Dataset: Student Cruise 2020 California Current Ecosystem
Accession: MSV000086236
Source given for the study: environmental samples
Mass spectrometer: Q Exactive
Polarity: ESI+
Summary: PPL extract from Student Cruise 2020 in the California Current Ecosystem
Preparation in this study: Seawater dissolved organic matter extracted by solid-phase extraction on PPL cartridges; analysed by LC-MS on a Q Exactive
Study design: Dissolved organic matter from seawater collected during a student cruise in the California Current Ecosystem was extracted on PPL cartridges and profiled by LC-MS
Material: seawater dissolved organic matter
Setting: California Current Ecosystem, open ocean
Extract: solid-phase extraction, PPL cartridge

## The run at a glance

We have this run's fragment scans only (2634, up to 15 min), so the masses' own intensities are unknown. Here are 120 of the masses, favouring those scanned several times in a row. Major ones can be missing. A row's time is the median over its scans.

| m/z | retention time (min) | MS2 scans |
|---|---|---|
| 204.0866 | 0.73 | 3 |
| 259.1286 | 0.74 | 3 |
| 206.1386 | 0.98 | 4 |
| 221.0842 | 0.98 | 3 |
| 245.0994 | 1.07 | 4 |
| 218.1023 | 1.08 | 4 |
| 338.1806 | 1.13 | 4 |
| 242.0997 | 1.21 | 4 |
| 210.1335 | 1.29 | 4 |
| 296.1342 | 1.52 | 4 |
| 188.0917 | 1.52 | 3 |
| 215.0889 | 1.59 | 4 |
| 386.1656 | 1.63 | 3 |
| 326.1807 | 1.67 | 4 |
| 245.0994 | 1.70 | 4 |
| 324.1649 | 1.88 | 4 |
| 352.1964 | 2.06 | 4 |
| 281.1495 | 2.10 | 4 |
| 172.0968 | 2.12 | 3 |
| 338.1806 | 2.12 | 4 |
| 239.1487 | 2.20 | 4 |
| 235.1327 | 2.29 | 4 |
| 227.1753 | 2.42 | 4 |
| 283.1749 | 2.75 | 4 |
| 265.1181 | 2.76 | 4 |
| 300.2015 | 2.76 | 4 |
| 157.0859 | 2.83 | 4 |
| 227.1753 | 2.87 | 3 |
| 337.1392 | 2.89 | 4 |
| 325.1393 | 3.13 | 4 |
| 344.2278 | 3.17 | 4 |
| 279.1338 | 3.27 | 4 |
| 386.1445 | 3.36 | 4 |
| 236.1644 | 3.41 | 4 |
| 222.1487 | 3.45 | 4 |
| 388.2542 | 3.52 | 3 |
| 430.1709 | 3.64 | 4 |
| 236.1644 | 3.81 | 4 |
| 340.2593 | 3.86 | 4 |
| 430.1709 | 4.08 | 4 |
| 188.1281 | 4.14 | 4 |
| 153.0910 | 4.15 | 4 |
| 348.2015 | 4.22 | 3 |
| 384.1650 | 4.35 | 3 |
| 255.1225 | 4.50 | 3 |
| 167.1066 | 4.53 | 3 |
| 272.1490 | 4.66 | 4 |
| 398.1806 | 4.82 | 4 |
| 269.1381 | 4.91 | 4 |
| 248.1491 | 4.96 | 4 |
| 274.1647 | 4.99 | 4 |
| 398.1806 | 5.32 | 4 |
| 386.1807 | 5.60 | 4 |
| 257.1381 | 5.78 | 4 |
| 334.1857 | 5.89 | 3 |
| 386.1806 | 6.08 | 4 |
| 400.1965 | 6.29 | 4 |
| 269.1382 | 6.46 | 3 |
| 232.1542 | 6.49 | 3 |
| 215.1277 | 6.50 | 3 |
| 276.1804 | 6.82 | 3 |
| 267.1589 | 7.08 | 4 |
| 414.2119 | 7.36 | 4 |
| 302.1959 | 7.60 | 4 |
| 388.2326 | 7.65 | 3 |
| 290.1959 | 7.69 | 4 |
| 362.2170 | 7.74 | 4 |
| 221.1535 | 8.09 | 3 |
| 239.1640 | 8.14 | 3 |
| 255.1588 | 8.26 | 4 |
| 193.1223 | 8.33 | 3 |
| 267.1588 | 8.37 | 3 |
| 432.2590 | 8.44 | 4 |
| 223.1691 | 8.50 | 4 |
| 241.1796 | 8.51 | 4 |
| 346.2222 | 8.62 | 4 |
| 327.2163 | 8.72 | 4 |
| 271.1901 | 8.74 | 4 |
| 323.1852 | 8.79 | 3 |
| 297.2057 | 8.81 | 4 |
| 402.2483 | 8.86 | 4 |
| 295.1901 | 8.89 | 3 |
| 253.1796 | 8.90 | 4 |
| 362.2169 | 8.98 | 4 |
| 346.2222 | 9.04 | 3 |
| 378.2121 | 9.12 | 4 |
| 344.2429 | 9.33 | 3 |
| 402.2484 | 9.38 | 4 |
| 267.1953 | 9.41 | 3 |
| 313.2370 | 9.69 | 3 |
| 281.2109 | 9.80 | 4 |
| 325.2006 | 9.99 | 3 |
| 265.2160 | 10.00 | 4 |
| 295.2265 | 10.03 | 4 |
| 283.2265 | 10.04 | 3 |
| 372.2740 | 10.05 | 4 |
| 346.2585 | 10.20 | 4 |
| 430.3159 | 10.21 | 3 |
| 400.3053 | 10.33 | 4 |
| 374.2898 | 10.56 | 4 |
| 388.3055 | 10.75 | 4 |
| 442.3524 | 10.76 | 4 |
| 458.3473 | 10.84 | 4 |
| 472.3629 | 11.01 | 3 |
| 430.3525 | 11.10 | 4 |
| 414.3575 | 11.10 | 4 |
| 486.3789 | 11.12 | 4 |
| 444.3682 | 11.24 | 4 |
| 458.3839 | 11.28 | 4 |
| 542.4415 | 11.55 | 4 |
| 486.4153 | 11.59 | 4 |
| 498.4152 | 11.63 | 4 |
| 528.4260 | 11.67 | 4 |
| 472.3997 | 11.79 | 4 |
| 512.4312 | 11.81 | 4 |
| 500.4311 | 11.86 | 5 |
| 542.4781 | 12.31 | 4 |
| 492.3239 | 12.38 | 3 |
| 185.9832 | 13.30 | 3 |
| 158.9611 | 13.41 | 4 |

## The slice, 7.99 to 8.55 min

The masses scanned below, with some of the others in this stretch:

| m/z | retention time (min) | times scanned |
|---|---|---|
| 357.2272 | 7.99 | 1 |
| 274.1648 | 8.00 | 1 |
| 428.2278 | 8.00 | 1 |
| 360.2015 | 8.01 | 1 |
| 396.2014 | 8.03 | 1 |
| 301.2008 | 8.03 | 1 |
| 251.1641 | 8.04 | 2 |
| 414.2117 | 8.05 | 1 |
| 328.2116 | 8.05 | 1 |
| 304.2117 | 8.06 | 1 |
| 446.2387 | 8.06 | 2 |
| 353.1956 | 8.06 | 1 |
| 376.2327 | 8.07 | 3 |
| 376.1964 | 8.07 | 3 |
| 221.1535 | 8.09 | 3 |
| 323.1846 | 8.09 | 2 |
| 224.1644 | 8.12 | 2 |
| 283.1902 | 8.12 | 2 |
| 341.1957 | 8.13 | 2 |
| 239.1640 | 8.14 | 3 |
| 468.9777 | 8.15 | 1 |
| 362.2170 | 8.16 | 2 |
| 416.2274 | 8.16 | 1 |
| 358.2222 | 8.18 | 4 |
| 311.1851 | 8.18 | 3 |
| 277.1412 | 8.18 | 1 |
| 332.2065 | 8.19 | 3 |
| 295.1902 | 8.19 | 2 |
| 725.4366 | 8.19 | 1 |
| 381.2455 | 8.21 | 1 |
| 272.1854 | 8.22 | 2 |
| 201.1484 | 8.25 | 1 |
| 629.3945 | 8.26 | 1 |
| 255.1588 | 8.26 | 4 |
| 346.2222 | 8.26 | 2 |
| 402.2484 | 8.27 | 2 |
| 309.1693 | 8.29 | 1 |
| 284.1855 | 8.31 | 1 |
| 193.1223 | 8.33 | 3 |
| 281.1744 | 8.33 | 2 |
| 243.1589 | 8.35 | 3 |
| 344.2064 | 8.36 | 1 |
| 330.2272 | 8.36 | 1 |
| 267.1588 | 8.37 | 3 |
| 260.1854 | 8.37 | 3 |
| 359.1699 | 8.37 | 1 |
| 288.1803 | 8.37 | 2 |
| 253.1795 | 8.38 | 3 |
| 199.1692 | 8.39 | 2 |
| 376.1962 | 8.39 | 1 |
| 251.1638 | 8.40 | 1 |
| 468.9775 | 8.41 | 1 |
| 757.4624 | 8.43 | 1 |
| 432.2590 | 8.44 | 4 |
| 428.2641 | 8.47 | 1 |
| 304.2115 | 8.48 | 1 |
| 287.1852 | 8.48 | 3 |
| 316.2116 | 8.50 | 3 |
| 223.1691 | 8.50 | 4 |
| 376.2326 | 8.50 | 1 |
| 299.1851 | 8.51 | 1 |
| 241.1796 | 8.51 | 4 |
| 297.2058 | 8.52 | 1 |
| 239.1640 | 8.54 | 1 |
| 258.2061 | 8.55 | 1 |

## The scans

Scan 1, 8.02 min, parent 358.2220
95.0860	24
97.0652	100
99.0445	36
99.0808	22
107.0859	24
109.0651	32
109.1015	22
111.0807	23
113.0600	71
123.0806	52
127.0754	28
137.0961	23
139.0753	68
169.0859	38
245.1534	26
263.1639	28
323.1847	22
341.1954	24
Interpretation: Composition C18H32NO6+; not identified further. Confidence 0.97.
Peak formulas, by exact mass:
- m/z 95.0860 C7H11+
- m/z 97.0652 C6H9O+
- m/z 99.0445 C5H7O2+
- m/z 99.0808 C6H11O+
- m/z 107.0859 C8H11+
- m/z 109.0651 C7H9O+
- m/z 109.1015 C8H13+
- m/z 111.0807 C7H11O+
- m/z 113.0600 C6H9O2+
- m/z 127.0754 C7H11O2+
- m/z 139.0753 C8H11O2+
- m/z 169.0859 C9H13O3+
- m/z 245.1534 C16H21O2+
- m/z 263.1639 C16H23O3+
- m/z 323.1847 C18H27O5+
- m/z 341.1954 C18H29O6+

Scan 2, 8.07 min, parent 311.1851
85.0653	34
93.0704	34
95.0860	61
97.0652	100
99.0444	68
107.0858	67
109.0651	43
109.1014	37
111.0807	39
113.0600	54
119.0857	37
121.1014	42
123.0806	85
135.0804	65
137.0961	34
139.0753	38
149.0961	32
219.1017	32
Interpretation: Composition C17H27O5+; not identified further. Confidence 0.93.
Peak formulas, by exact mass:
- m/z 85.0653 C5H9O+
- m/z 93.0704 C7H9+
- m/z 95.0860 C7H11+
- m/z 97.0652 C6H9O+
- m/z 99.0444 C5H7O2+
- m/z 107.0858 C8H11+
- m/z 109.0651 C7H9O+
- m/z 109.1014 C8H13+
- m/z 111.0807 C7H11O+
- m/z 113.0600 C6H9O2+
- m/z 119.0857 C9H11+
- m/z 135.0804 C9H11O+
- m/z 139.0753 C8H11O2+
- m/z 149.0961 C10H13O+

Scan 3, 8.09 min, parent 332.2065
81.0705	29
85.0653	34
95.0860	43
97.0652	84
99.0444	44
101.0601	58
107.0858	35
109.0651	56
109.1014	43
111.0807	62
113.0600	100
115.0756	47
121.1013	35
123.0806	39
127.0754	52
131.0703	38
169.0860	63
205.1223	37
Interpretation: Composition C16H30NO6+; not identified further. Confidence 0.97.
Peak formulas, by exact mass:
- m/z 81.0705 C6H9+
- m/z 85.0653 C5H9O+
- m/z 95.0860 C7H11+
- m/z 97.0652 C6H9O+
- m/z 99.0444 C5H7O2+
- m/z 101.0601 C5H9O2+
- m/z 107.0858 C8H11+
- m/z 109.0651 C7H9O+
- m/z 109.1014 C8H13+
- m/z 111.0807 C7H11O+
- m/z 113.0600 C6H9O2+
- m/z 115.0756 C6H11O2+
- m/z 127.0754 C7H11O2+
- m/z 131.0703 C6H11O3+
- m/z 169.0860 C9H13O3+
- m/z 205.1223 C13H17O2+

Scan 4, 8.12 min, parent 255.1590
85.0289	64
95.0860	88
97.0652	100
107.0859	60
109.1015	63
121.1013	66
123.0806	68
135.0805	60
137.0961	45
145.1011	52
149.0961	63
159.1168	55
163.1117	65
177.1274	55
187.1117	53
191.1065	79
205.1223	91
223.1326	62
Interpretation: Composition C14H23O4+; not identified further. Confidence 0.99.
Peak formulas, by exact mass:
- m/z 85.0289 C4H5O2+
- m/z 95.0860 C7H11+
- m/z 97.0652 C6H9O+
- m/z 107.0859 C8H11+
- m/z 109.1015 C8H13+
- m/z 135.0805 C9H11O+
- m/z 145.1011 C11H13+
- m/z 149.0961 C10H13O+
- m/z 159.1168 C12H15+
- m/z 163.1117 C11H15O+
- m/z 177.1274 C12H17O+
- m/z 187.1117 C13H15O+
- m/z 191.1065 C12H15O2+
- m/z 205.1223 C13H17O2+
- m/z 223.1326 C13H19O3+

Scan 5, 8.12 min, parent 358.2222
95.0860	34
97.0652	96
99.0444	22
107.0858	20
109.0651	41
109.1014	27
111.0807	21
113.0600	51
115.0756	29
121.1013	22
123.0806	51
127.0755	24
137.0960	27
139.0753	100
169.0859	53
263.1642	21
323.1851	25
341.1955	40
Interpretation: C18H32NO6+; most likely C18H28O6 as [M+NH4]+. No structure assigned. Confidence 0.96.
Peak formulas, by exact mass:
- m/z 95.0860 C7H11+
- m/z 97.0652 C6H9O+
- m/z 99.0444 C5H7O2+
- m/z 107.0858 C8H11+
- m/z 109.0651 C7H9O+
- m/z 109.1014 C8H13+
- m/z 111.0807 C7H11O+
- m/z 113.0600 C6H9O2+
- m/z 115.0756 C6H11O2+
- m/z 127.0755 C7H11O2+
- m/z 139.0753 C8H11O2+
- m/z 169.0859 C9H13O3+
- m/z 263.1642 C16H23O3+
- m/z 323.1851 C18H27O5+
- m/z 341.1955 C18H29O6+

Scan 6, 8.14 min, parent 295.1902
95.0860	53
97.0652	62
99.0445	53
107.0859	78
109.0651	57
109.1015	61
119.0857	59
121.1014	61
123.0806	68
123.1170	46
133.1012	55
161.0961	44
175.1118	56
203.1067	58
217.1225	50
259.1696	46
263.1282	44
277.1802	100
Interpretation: Composition C17H27O4+; not identified further. Confidence 0.99.
Peak formulas, by exact mass:
- m/z 95.0860 C7H11+
- m/z 97.0652 C6H9O+
- m/z 99.0445 C5H7O2+
- m/z 107.0859 C8H11+
- m/z 109.0651 C7H9O+
- m/z 109.1015 C8H13+
- m/z 119.0857 C9H11+
- m/z 123.1170 C9H15+
- m/z 161.0961 C11H13O+
- m/z 175.1118 C12H15O+
- m/z 217.1225 C14H17O2+
- m/z 259.1696 C17H23O2+
- m/z 277.1802 C17H25O3+

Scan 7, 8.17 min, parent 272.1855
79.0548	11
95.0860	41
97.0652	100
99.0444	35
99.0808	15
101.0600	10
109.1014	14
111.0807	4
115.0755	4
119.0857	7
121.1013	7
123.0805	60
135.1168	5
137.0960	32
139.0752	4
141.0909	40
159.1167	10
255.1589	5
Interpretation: Composition C14H26NO4+; not identified further. Confidence 1.00.
Peak formulas, by exact mass:
- m/z 79.0548 C6H7+
- m/z 95.0860 C7H11+
- m/z 97.0652 C6H9O+
- m/z 99.0444 C5H7O2+
- m/z 99.0808 C6H11O+
- m/z 101.0600 C5H9O2+
- m/z 109.1014 C8H13+
- m/z 119.0857 C9H11+
- m/z 135.1168 C10H15+
- m/z 141.0909 C8H13O2+
- m/z 159.1167 C12H15+
- m/z 255.1589 C14H23O4+

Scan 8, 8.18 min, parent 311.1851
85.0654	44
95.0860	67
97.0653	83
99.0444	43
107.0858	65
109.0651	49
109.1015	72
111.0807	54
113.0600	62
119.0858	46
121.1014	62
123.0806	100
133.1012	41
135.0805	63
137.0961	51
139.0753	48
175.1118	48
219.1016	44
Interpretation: Composition C17H27O5+; not identified further. Confidence 0.99.
Peak formulas, by exact mass:
- m/z 85.0654 C5H9O+
- m/z 95.0860 C7H11+
- m/z 97.0653 C6H9O+
- m/z 99.0444 C5H7O2+
- m/z 107.0858 C8H11+
- m/z 109.0651 C7H9O+
- m/z 109.1015 C8H13+
- m/z 111.0807 C7H11O+
- m/z 113.0600 C6H9O2+
- m/z 119.0858 C9H11+
- m/z 135.0805 C9H11O+
- m/z 139.0753 C8H11O2+
- m/z 175.1118 C12H15O+

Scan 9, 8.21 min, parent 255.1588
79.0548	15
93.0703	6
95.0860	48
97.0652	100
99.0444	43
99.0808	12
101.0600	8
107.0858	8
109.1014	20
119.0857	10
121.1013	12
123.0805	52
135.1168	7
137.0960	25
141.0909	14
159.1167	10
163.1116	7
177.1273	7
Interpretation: Composition C14H23O4+; not identified further. Confidence 0.99.
Peak formulas, by exact mass:
- m/z 79.0548 C6H7+
- m/z 93.0703 C7H9+
- m/z 95.0860 C7H11+
- m/z 97.0652 C6H9O+
- m/z 99.0444 C5H7O2+
- m/z 99.0808 C6H11O+
- m/z 101.0600 C5H9O2+
- m/z 107.0858 C8H11+
- m/z 109.1014 C8H13+
- m/z 119.0857 C9H11+
- m/z 135.1168 C10H15+
- m/z 141.0909 C8H13O2+
- m/z 159.1167 C12H15+
- m/z 163.1116 C11H15O+
- m/z 177.1273 C12H17O+

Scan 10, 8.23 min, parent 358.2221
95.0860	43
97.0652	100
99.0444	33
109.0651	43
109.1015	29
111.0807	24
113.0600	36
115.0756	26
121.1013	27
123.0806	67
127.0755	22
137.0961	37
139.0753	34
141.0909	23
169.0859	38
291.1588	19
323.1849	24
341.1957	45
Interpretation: C18H32NO6+; most likely C18H28O6 as [M+NH4]+. No structure assigned. Confidence 0.95.
Peak formulas, by exact mass:
- m/z 95.0860 C7H11+
- m/z 97.0652 C6H9O+
- m/z 99.0444 C5H7O2+
- m/z 109.0651 C7H9O+
- m/z 109.1015 C8H13+
- m/z 111.0807 C7H11O+
- m/z 113.0600 C6H9O2+
- m/z 115.0756 C6H11O2+
- m/z 127.0755 C7H11O2+
- m/z 139.0753 C8H11O2+
- m/z 141.0909 C8H13O2+
- m/z 169.0859 C9H13O3+
- m/z 291.1588 C17H23O4+
- m/z 323.1849 C18H27O5+
- m/z 341.1957 C18H29O6+

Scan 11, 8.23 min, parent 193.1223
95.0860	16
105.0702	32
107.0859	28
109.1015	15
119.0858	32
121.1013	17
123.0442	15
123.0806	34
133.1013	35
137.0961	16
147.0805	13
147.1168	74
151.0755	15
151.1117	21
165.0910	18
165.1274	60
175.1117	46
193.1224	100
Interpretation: Composition C12H17O2+; not identified further. Confidence 1.00.
Peak formulas, by exact mass:
- m/z 95.0860 C7H11+
- m/z 105.0702 C8H9+
- m/z 107.0859 C8H11+
- m/z 109.1015 C8H13+
- m/z 119.0858 C9H11+
- m/z 123.0442 C7H7O2+
- m/z 147.0805 C10H11O+
- m/z 147.1168 C11H15+
- m/z 151.0755 C9H11O2+
- m/z 151.1117 C10H15O+
- m/z 165.0910 C10H13O2+
- m/z 165.1274 C11H17O+
- m/z 175.1117 C12H15O+
- m/z 193.1224 precursor

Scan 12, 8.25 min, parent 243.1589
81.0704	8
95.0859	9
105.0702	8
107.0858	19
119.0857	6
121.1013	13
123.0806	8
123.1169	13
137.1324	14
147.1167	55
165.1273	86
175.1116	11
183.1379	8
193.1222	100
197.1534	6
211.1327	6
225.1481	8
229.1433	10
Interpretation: Composition C13H23O4+; not identified further. Confidence 1.00.
Peak formulas, by exact mass:
- m/z 81.0704 C6H9+
- m/z 95.0859 C7H11+
- m/z 105.0702 C8H9+
- m/z 107.0858 C8H11+
- m/z 119.0857 C9H11+
- m/z 123.1169 C9H15+
- m/z 137.1324 C10H17+
- m/z 147.1167 C11H15+
- m/z 165.1273 C11H17O+
- m/z 175.1116 C12H15O+
- m/z 183.1379 C11H19O2+
- m/z 193.1222 C12H17O2+
- m/z 197.1534 C12H21O2+
- m/z 211.1327 C12H19O3+
- m/z 225.1481 C13H21O3+
- m/z 229.1433 C12H21O4+

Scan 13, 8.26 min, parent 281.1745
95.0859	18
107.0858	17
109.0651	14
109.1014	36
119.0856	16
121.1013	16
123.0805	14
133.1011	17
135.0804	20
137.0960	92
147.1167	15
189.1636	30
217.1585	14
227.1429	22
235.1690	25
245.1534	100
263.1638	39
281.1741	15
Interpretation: Composition C16H25O4+; not identified further. Confidence 1.00.
Peak formulas, by exact mass:
- m/z 95.0859 C7H11+
- m/z 107.0858 C8H11+
- m/z 109.0651 C7H9O+
- m/z 109.1014 C8H13+
- m/z 119.0856 C9H11+
- m/z 135.0804 C9H11O+
- m/z 147.1167 C11H15+
- m/z 189.1636 C14H21+
- m/z 217.1585 C15H21O+
- m/z 227.1429 C16H19O+
- m/z 235.1690 C15H23O2+
- m/z 245.1534 C16H21O2+
- m/z 263.1638 C16H23O3+
- m/z 281.1741 precursor

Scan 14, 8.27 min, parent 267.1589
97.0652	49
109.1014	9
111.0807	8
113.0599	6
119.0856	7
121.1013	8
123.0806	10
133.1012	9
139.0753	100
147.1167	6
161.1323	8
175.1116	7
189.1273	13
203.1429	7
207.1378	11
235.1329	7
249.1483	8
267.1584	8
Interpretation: Composition C15H23O4+; not identified further. Confidence 1.00.
Peak formulas, by exact mass:
- m/z 97.0652 C6H9O+
- m/z 109.1014 C8H13+
- m/z 111.0807 C7H11O+
- m/z 113.0599 C6H9O2+
- m/z 119.0856 C9H11+
- m/z 139.0753 C8H11O2+
- m/z 147.1167 C11H15+
- m/z 161.1323 C12H17+
- m/z 175.1116 C12H15O+
- m/z 189.1273 C13H17O+
- m/z 203.1429 C14H19O+
- m/z 207.1378 C13H19O2+
- m/z 235.1329 C14H19O3+
- m/z 249.1483 C15H21O3+
- m/z 267.1584 precursor

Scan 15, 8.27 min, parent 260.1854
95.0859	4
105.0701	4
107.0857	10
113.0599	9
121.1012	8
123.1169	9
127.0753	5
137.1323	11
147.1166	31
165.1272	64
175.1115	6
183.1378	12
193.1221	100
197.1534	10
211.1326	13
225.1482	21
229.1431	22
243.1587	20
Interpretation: Composition C13H26NO4+; not identified further. Confidence 1.00.
Peak formulas, by exact mass:
- m/z 107.0857 C8H11+
- m/z 113.0599 C6H9O2+
- m/z 123.1169 C9H15+
- m/z 127.0753 C7H11O2+
- m/z 137.1323 C10H17+
- m/z 147.1166 C11H15+
- m/z 165.1272 C11H17O+
- m/z 175.1115 C12H15O+
- m/z 183.1378 C11H19O2+
- m/z 193.1221 C12H17O2+
- m/z 197.1534 C12H21O2+
- m/z 211.1326 C12H19O3+
- m/z 225.1482 C13H21O3+
- m/z 229.1431 C12H21O4+
- m/z 243.1587 C13H23O4+

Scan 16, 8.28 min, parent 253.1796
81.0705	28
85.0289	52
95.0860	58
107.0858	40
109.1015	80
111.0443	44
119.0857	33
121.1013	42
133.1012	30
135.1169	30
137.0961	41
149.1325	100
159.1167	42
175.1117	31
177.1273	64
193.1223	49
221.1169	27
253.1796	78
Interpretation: Composition C15H25O3+; not identified further. Confidence 1.00.
Peak formulas, by exact mass:
- m/z 81.0705 C6H9+
- m/z 85.0289 C4H5O2+
- m/z 95.0860 C7H11+
- m/z 107.0858 C8H11+
- m/z 109.1015 C8H13+
- m/z 111.0443 C6H7O2+
- m/z 119.0857 C9H11+
- m/z 135.1169 C10H15+
- m/z 149.1325 C11H17+
- m/z 159.1167 C12H15+
- m/z 175.1117 C12H15O+
- m/z 177.1273 C12H17O+
- m/z 193.1223 C12H17O2+
- m/z 253.1796 precursor

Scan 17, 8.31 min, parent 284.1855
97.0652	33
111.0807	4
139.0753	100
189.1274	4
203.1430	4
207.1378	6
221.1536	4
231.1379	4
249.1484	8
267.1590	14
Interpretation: C15H26NO4+; most likely C15H22O4 as [M+NH4]+. No structure assigned. Confidence 0.99.
Peak formulas, by exact mass:
- m/z 97.0652 C6H9O+
- m/z 111.0807 C7H11O+
- m/z 139.0753 C8H11O2+
- m/z 203.1430 C14H19O+
- m/z 207.1378 C13H19O2+
- m/z 221.1536 C14H21O2+
- m/z 249.1484 C15H21O3+
- m/z 267.1590 C15H23O4+

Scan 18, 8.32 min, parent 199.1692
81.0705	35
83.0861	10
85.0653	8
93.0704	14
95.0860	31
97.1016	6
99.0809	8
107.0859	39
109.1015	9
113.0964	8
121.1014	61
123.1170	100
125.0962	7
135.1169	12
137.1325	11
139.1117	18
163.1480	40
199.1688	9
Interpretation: C12H23O2+; most likely C12H22O2 as [M+H]+. No structure assigned. Confidence 0.82.
Peak formulas, by exact mass:
- m/z 81.0705 C6H9+
- m/z 83.0861 C6H11+
- m/z 85.0653 C5H9O+
- m/z 93.0704 C7H9+
- m/z 95.0860 C7H11+
- m/z 97.1016 C7H13+
- m/z 99.0809 C6H11O+
- m/z 107.0859 C8H11+
- m/z 109.1015 C8H13+
- m/z 113.0964 C7H13O+
- m/z 123.1170 C9H15+
- m/z 125.0962 C8H13O+
- m/z 135.1169 C10H15+
- m/z 137.1325 C10H17+
- m/z 139.1117 C9H15O+
- m/z 163.1480 C12H19+
- m/z 199.1688 precursor

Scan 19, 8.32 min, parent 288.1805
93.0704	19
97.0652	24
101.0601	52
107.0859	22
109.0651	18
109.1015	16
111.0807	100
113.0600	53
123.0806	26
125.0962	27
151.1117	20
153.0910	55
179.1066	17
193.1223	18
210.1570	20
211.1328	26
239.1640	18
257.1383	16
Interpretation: Composition C14H26NO5+; not identified further. Confidence 0.99.
Peak formulas, by exact mass:
- m/z 93.0704 C7H9+
- m/z 97.0652 C6H9O+
- m/z 101.0601 C5H9O2+
- m/z 107.0859 C8H11+
- m/z 109.0651 C7H9O+
- m/z 109.1015 C8H13+
- m/z 111.0807 C7H11O+
- m/z 113.0600 C6H9O2+
- m/z 125.0962 C8H13O+
- m/z 151.1117 C10H15O+
- m/z 153.0910 C9H13O2+
- m/z 179.1066 C11H15O2+
- m/z 193.1223 C12H17O2+
- m/z 211.1328 C12H19O3+
- m/z 257.1383 C13H21O5+

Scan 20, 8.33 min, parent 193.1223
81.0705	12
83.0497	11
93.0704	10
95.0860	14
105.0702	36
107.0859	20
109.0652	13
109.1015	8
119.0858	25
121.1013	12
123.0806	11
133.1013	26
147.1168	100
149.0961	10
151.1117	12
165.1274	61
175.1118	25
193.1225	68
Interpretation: Composition C12H17O2+; not identified further. Confidence 1.00.
Peak formulas, by exact mass:
- m/z 81.0705 C6H9+
- m/z 83.0497 C5H7O+
- m/z 93.0704 C7H9+
- m/z 95.0860 C7H11+
- m/z 105.0702 C8H9+
- m/z 107.0859 C8H11+
- m/z 109.0652 C7H9O+
- m/z 109.1015 C8H13+
- m/z 119.0858 C9H11+
- m/z 147.1168 C11H15+
- m/z 149.0961 C10H13O+
- m/z 151.1117 C10H15O+
- m/z 165.1274 C11H17O+
- m/z 175.1118 C12H15O+
- m/z 193.1225 precursor

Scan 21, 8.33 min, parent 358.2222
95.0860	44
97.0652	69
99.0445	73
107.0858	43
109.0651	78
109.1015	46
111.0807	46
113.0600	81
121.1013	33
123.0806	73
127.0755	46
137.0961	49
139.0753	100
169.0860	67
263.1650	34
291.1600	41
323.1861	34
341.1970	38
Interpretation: C18H32NO6+; most likely C18H28O6 as [M+NH4]+. No structure assigned. Confidence 0.95.
Peak formulas, by exact mass:
- m/z 95.0860 C7H11+
- m/z 97.0652 C6H9O+
- m/z 99.0445 C5H7O2+
- m/z 107.0858 C8H11+
- m/z 109.0651 C7H9O+
- m/z 109.1015 C8H13+
- m/z 111.0807 C7H11O+
- m/z 113.0600 C6H9O2+
- m/z 127.0755 C7H11O2+
- m/z 139.0753 C8H11O2+
- m/z 169.0860 C9H13O3+
- m/z 263.1650 C16H23O3+
- m/z 291.1600 C17H23O4+
- m/z 323.1861 C18H27O5+
- m/z 341.1970 C18H29O6+

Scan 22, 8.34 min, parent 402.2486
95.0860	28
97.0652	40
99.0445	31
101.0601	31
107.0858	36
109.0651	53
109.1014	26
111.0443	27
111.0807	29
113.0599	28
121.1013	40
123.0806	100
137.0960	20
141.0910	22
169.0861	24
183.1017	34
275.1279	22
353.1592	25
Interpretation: C20H36NO7+; most likely C20H32O7 as [M+NH4]+. No structure assigned. Confidence 0.99.
Peak formulas, by exact mass:
- m/z 95.0860 C7H11+
- m/z 97.0652 C6H9O+
- m/z 99.0445 C5H7O2+
- m/z 101.0601 C5H9O2+
- m/z 107.0858 C8H11+
- m/z 109.0651 C7H9O+
- m/z 109.1014 C8H13+
- m/z 111.0443 C6H7O2+
- m/z 111.0807 C7H11O+
- m/z 113.0599 C6H9O2+
- m/z 141.0910 C8H13O2+
- m/z 169.0861 C9H13O3+
- m/z 183.1017 C10H15O3+

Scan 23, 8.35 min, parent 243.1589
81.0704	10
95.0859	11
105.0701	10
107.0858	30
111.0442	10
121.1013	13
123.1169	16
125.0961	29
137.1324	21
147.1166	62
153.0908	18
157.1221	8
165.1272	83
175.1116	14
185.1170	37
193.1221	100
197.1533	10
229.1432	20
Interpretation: Composition C13H23O4+; not identified further. Confidence 1.00.
Peak formulas, by exact mass:
- m/z 81.0704 C6H9+
- m/z 95.0859 C7H11+
- m/z 105.0701 C8H9+
- m/z 107.0858 C8H11+
- m/z 111.0442 C6H7O2+
- m/z 123.1169 C9H15+
- m/z 125.0961 C8H13O+
- m/z 137.1324 C10H17+
- m/z 147.1166 C11H15+
- m/z 153.0908 C9H13O2+
- m/z 157.1221 C9H17O2+
- m/z 165.1272 C11H17O+
- m/z 175.1116 C12H15O+
- m/z 185.1170 C10H17O3+
- m/z 193.1221 C12H17O2+
- m/z 197.1533 C12H21O2+
- m/z 229.1432 C12H21O4+

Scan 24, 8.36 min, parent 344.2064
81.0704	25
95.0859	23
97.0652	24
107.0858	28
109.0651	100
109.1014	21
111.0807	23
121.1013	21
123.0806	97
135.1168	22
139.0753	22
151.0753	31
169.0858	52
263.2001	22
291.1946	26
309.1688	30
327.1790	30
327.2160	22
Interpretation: C17H30NO6+; most likely C17H26O6 as [M+NH4]+. No structure assigned. Confidence 0.87.
Peak formulas, by exact mass:
- m/z 81.0704 C6H9+
- m/z 95.0859 C7H11+
- m/z 97.0652 C6H9O+
- m/z 107.0858 C8H11+
- m/z 109.0651 C7H9O+
- m/z 109.1014 C8H13+
- m/z 111.0807 C7H11O+
- m/z 135.1168 C10H15+
- m/z 139.0753 C8H11O2+
- m/z 151.0753 C9H11O2+
- m/z 169.0858 C9H13O3+

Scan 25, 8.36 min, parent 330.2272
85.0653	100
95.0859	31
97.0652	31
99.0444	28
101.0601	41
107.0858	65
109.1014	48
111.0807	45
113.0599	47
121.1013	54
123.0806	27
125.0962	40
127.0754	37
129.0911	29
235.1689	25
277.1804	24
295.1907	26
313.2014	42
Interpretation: Composition C17H32NO5+; not identified further. Confidence 1.00.
Peak formulas, by exact mass:
- m/z 85.0653 C5H9O+
- m/z 95.0859 C7H11+
- m/z 97.0652 C6H9O+
- m/z 99.0444 C5H7O2+
- m/z 101.0601 C5H9O2+
- m/z 107.0858 C8H11+
- m/z 109.1014 C8H13+
- m/z 111.0807 C7H11O+
- m/z 113.0599 C6H9O2+
- m/z 125.0962 C8H13O+
- m/z 127.0754 C7H11O2+
- m/z 129.0911 C7H13O2+
- m/z 235.1689 C15H23O2+
- m/z 277.1804 C17H25O3+
- m/z 295.1907 C17H27O4+
- m/z 313.2014 C17H29O5+

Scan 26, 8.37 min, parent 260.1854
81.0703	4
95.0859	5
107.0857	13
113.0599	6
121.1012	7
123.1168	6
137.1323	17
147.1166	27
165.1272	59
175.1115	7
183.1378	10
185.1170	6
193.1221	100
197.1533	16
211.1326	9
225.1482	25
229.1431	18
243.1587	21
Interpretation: Composition C13H26NO4+; not identified further. Confidence 1.00.
Peak formulas, by exact mass:
- m/z 95.0859 C7H11+
- m/z 107.0857 C8H11+
- m/z 113.0599 C6H9O2+
- m/z 123.1168 C9H15+
- m/z 137.1323 C10H17+
- m/z 147.1166 C11H15+
- m/z 165.1272 C11H17O+
- m/z 175.1115 C12H15O+
- m/z 183.1378 C11H19O2+
- m/z 185.1170 C10H17O3+
- m/z 193.1221 C12H17O2+
- m/z 197.1533 C12H21O2+
- m/z 211.1326 C12H19O3+
- m/z 225.1482 C13H21O3+
- m/z 229.1431 C12H21O4+
- m/z 243.1587 C13H23O4+

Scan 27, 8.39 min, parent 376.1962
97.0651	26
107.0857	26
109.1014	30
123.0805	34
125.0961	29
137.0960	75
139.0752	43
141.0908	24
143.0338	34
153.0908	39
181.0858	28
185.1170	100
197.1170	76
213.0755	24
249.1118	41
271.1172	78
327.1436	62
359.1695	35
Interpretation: Composition C17H30NO8+; not identified further. Confidence 1.00.
Peak formulas, by exact mass:
- m/z 97.0651 C6H9O+
- m/z 107.0857 C8H11+
- m/z 109.1014 C8H13+
- m/z 125.0961 C8H13O+
- m/z 139.0752 C8H11O2+
- m/z 141.0908 C8H13O2+
- m/z 143.0338 C6H7O4+
- m/z 153.0908 C9H13O2+
- m/z 181.0858 C10H13O3+
- m/z 185.1170 C10H17O3+
- m/z 197.1170 C11H17O3+
- m/z 213.0755 C10H13O5+
- m/z 249.1118 C14H17O4+
- m/z 271.1172 C13H19O6+
- m/z 327.1436 C16H23O7+
- m/z 359.1695 C17H27O8+

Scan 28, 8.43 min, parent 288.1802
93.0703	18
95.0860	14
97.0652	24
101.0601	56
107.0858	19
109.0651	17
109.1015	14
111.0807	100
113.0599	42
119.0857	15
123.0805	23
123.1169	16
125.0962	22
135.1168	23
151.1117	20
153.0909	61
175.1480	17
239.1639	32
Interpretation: C14H26NO5+; most likely C14H22O5 as [M+NH4]+. No structure assigned. Confidence 0.86.
Peak formulas, by exact mass:
- m/z 93.0703 C7H9+
- m/z 95.0860 C7H11+
- m/z 97.0652 C6H9O+
- m/z 101.0601 C5H9O2+
- m/z 107.0858 C8H11+
- m/z 109.0651 C7H9O+
- m/z 109.1015 C8H13+
- m/z 111.0807 C7H11O+
- m/z 113.0599 C6H9O2+
- m/z 119.0857 C9H11+
- m/z 123.1169 C9H15+
- m/z 125.0962 C8H13O+
- m/z 135.1168 C10H15+
- m/z 151.1117 C10H15O+
- m/z 153.0909 C9H13O2+
- m/z 175.1480 C13H19+

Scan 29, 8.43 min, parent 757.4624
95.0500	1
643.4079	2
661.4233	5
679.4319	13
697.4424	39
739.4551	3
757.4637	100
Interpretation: C42H65N2O10+; most likely C42H64N2O10 as [M+H]+. No structure assigned. Confidence 0.71.
Possible structures for C42H64N2O10 [M+H]+ (probability):
- 0.05 CNCCNCC1(O)C2OC(=O)C=C2C2C(CC3(O)C2(C)CCC2C3(O)CC3CC(C(C)C4CCCC4)CCC4C(O)CCC2(C=O)C34OC(C)=O)C1O (in silico)
- 0.03 CNCCNCC1(O)C2OC(=O)C=C2C2C(CC3(OC(C)=O)C2(C)CCC2C3(O)CC3CC(C(C)C4CCCC4)CCC4C(O)CCC2(C=O)C34O)C1O (in silico)
- 0.03 CNCCNCC1(O)C2OC(=O)C=C2C2C(CC3(O)C2(C)CCC2C3(O)CC3CC(C(C)C4CCCC4)CCC4C(OC(C)=O)CCC2(C=O)C34O)C1O (in silico)
- 0.89 none of these
Peak formulas, by exact mass:
- m/z 661.4233 C40H57N2O6+
- m/z 679.4319 C40H59N2O7+
- m/z 697.4424 C40H61N2O8+
- m/z 739.4551 C42H63N2O9+
- m/z 757.4637 precursor

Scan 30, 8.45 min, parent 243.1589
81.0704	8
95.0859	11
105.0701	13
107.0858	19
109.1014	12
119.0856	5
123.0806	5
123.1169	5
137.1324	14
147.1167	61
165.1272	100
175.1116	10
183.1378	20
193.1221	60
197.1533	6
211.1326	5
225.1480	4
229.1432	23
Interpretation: Composition C13H23O4+; not identified further. Confidence 1.00.
Peak formulas, by exact mass:
- m/z 81.0704 C6H9+
- m/z 95.0859 C7H11+
- m/z 105.0701 C8H9+
- m/z 107.0858 C8H11+
- m/z 109.1014 C8H13+
- m/z 119.0856 C9H11+
- m/z 123.1169 C9H15+
- m/z 137.1324 C10H17+
- m/z 147.1167 C11H15+
- m/z 165.1272 C11H17O+
- m/z 175.1116 C12H15O+
- m/z 183.1378 C11H19O2+
- m/z 193.1221 C12H17O2+
- m/z 197.1533 C12H21O2+
- m/z 211.1326 C12H19O3+
- m/z 229.1432 C12H21O4+

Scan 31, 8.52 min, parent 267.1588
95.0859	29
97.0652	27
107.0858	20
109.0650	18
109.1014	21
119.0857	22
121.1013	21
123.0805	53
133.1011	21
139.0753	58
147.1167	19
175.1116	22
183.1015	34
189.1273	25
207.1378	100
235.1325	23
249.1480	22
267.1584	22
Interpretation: This mass peaks at the same time as that of scan 17, and the two masses fit one molecule, C15H22O4, as [M+NH4]+ there and [M+H]+ here. So this ion is probably C15H23O4+.
Peak formulas, by exact mass:
- m/z 95.0859 C7H11+
- m/z 97.0652 C6H9O+
- m/z 107.0858 C8H11+
- m/z 109.0650 C7H9O+
- m/z 109.1014 C8H13+
- m/z 119.0857 C9H11+
- m/z 139.0753 C8H11O2+
- m/z 147.1167 C11H15+
- m/z 175.1116 C12H15O+
- m/z 183.1015 C10H15O3+
- m/z 189.1273 C13H17O+
- m/z 207.1378 C13H19O2+
- m/z 235.1325 C14H19O3+
- m/z 249.1480 C15H21O3+
- m/z 267.1584 precursor

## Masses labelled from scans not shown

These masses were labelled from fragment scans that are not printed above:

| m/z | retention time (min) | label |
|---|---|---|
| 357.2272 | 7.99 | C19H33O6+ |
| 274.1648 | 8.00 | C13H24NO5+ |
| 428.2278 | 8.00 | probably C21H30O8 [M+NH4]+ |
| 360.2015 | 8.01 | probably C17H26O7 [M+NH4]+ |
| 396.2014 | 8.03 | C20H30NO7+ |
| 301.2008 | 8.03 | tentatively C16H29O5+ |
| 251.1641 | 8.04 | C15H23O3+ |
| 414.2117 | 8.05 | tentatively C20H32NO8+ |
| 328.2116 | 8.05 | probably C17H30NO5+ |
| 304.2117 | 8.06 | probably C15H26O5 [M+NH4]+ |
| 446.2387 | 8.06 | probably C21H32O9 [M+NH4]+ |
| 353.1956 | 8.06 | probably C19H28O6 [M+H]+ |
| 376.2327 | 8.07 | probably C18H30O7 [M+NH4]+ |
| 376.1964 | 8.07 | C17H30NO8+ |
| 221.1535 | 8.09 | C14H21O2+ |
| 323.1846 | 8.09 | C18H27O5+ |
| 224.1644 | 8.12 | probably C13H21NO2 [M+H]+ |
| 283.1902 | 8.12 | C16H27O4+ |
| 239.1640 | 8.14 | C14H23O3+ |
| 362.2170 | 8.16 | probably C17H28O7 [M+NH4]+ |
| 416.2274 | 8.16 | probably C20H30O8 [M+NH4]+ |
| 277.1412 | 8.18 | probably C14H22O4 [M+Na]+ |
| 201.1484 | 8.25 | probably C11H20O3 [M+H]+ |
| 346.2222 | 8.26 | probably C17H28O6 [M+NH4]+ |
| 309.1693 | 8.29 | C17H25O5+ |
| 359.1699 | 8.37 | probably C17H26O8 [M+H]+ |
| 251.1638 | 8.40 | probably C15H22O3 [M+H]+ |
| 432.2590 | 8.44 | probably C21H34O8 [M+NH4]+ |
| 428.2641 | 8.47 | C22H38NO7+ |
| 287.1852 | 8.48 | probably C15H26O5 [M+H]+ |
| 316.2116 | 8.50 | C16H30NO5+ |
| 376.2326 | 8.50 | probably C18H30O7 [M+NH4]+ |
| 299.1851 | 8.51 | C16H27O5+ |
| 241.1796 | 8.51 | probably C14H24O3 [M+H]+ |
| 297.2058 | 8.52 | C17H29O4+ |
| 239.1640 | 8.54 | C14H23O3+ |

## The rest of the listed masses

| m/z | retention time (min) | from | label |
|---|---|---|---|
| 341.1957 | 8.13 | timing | probably [M+H-H2O]+ of the molecule that gives 376.2327 (C18H30O7) |
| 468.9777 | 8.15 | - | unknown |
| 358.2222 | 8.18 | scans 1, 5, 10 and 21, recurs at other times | probably C18H28O6 [M+NH4]+ (perhaps background, or a peak's tail) |
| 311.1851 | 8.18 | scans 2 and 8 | C17H27O5+ |
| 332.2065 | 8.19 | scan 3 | C16H30NO6+ |
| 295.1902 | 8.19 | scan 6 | C17H27O4+ |
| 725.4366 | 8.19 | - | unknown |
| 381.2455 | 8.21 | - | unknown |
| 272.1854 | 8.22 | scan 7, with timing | probably [M+NH4]+ of the molecule that gives 277.1412 (C14H22O4) |
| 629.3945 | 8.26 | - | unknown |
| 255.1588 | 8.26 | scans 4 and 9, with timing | probably [M+H]+ of the molecule that gives 277.1412 (C14H22O4) |
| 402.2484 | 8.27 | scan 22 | probably C20H32O7 [M+NH4]+ |
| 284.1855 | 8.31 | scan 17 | probably C15H22O4 [M+NH4]+ |
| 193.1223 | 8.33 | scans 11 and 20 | C12H17O2+ |
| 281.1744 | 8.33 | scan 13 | C16H25O4+ |
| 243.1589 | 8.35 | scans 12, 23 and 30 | C13H23O4+ |
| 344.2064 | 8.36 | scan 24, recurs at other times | probably C17H26O6 [M+NH4]+ (perhaps background, or a peak's tail) |
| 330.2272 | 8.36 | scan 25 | C17H32NO5+ |
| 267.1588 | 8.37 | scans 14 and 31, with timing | probably [M+H]+ of the molecule that gives 284.1855 (C15H22O4) |
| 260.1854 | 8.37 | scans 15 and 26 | C13H26NO4+ |
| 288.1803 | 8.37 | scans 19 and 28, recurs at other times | probably C14H22O5 [M+NH4]+ (perhaps background, or a peak's tail) |
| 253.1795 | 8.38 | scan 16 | C15H25O3+ |
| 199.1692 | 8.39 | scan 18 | probably C12H22O2 [M+H]+ |
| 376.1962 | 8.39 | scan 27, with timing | probably [M+NH4]+ of the molecule that gives 359.1699 (C17H26O8) |
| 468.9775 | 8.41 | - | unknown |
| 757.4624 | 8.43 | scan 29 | probably C42H64N2O10 [M+H]+ |
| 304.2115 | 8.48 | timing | probably [M+NH4]+ of the molecule that gives 287.1852 (C15H26O5) |
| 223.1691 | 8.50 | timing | probably [M+H-H2O]+ of the molecule that gives 241.1796 (C14H24O3) |
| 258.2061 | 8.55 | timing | probably [M+NH4]+ of the molecule that gives 241.1796 (C14H24O3) |

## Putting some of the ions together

- At 8.07 min, 2 masses probably come from one molecule, C18H30O7: 376.2327 [M+NH4]+ and 341.1957 [M+H-H2O]+.
- At 8.18 min, 3 masses probably come from one molecule, C14H22O4: 277.1412 [M+Na]+, 255.1588 [M+H]+ and 272.1854 [M+NH4]+.
- At 8.31 min, 2 masses probably come from one molecule, C15H22O4: 284.1855 [M+NH4]+ and 267.1588 [M+H]+.
- At 8.37 min, 2 masses probably come from one molecule, C17H26O8: 359.1699 [M+H]+ and 376.1962 [M+NH4]+.
- At 8.48 min, 2 masses probably come from one molecule, C15H26O5: 287.1852 [M+H]+ and 304.2115 [M+NH4]+.
- At 8.51 min, 3 masses probably come from one molecule, C14H24O3: 241.1796 [M+H]+, 258.2061 [M+NH4]+ and 223.1691 [M+H-H2O]+.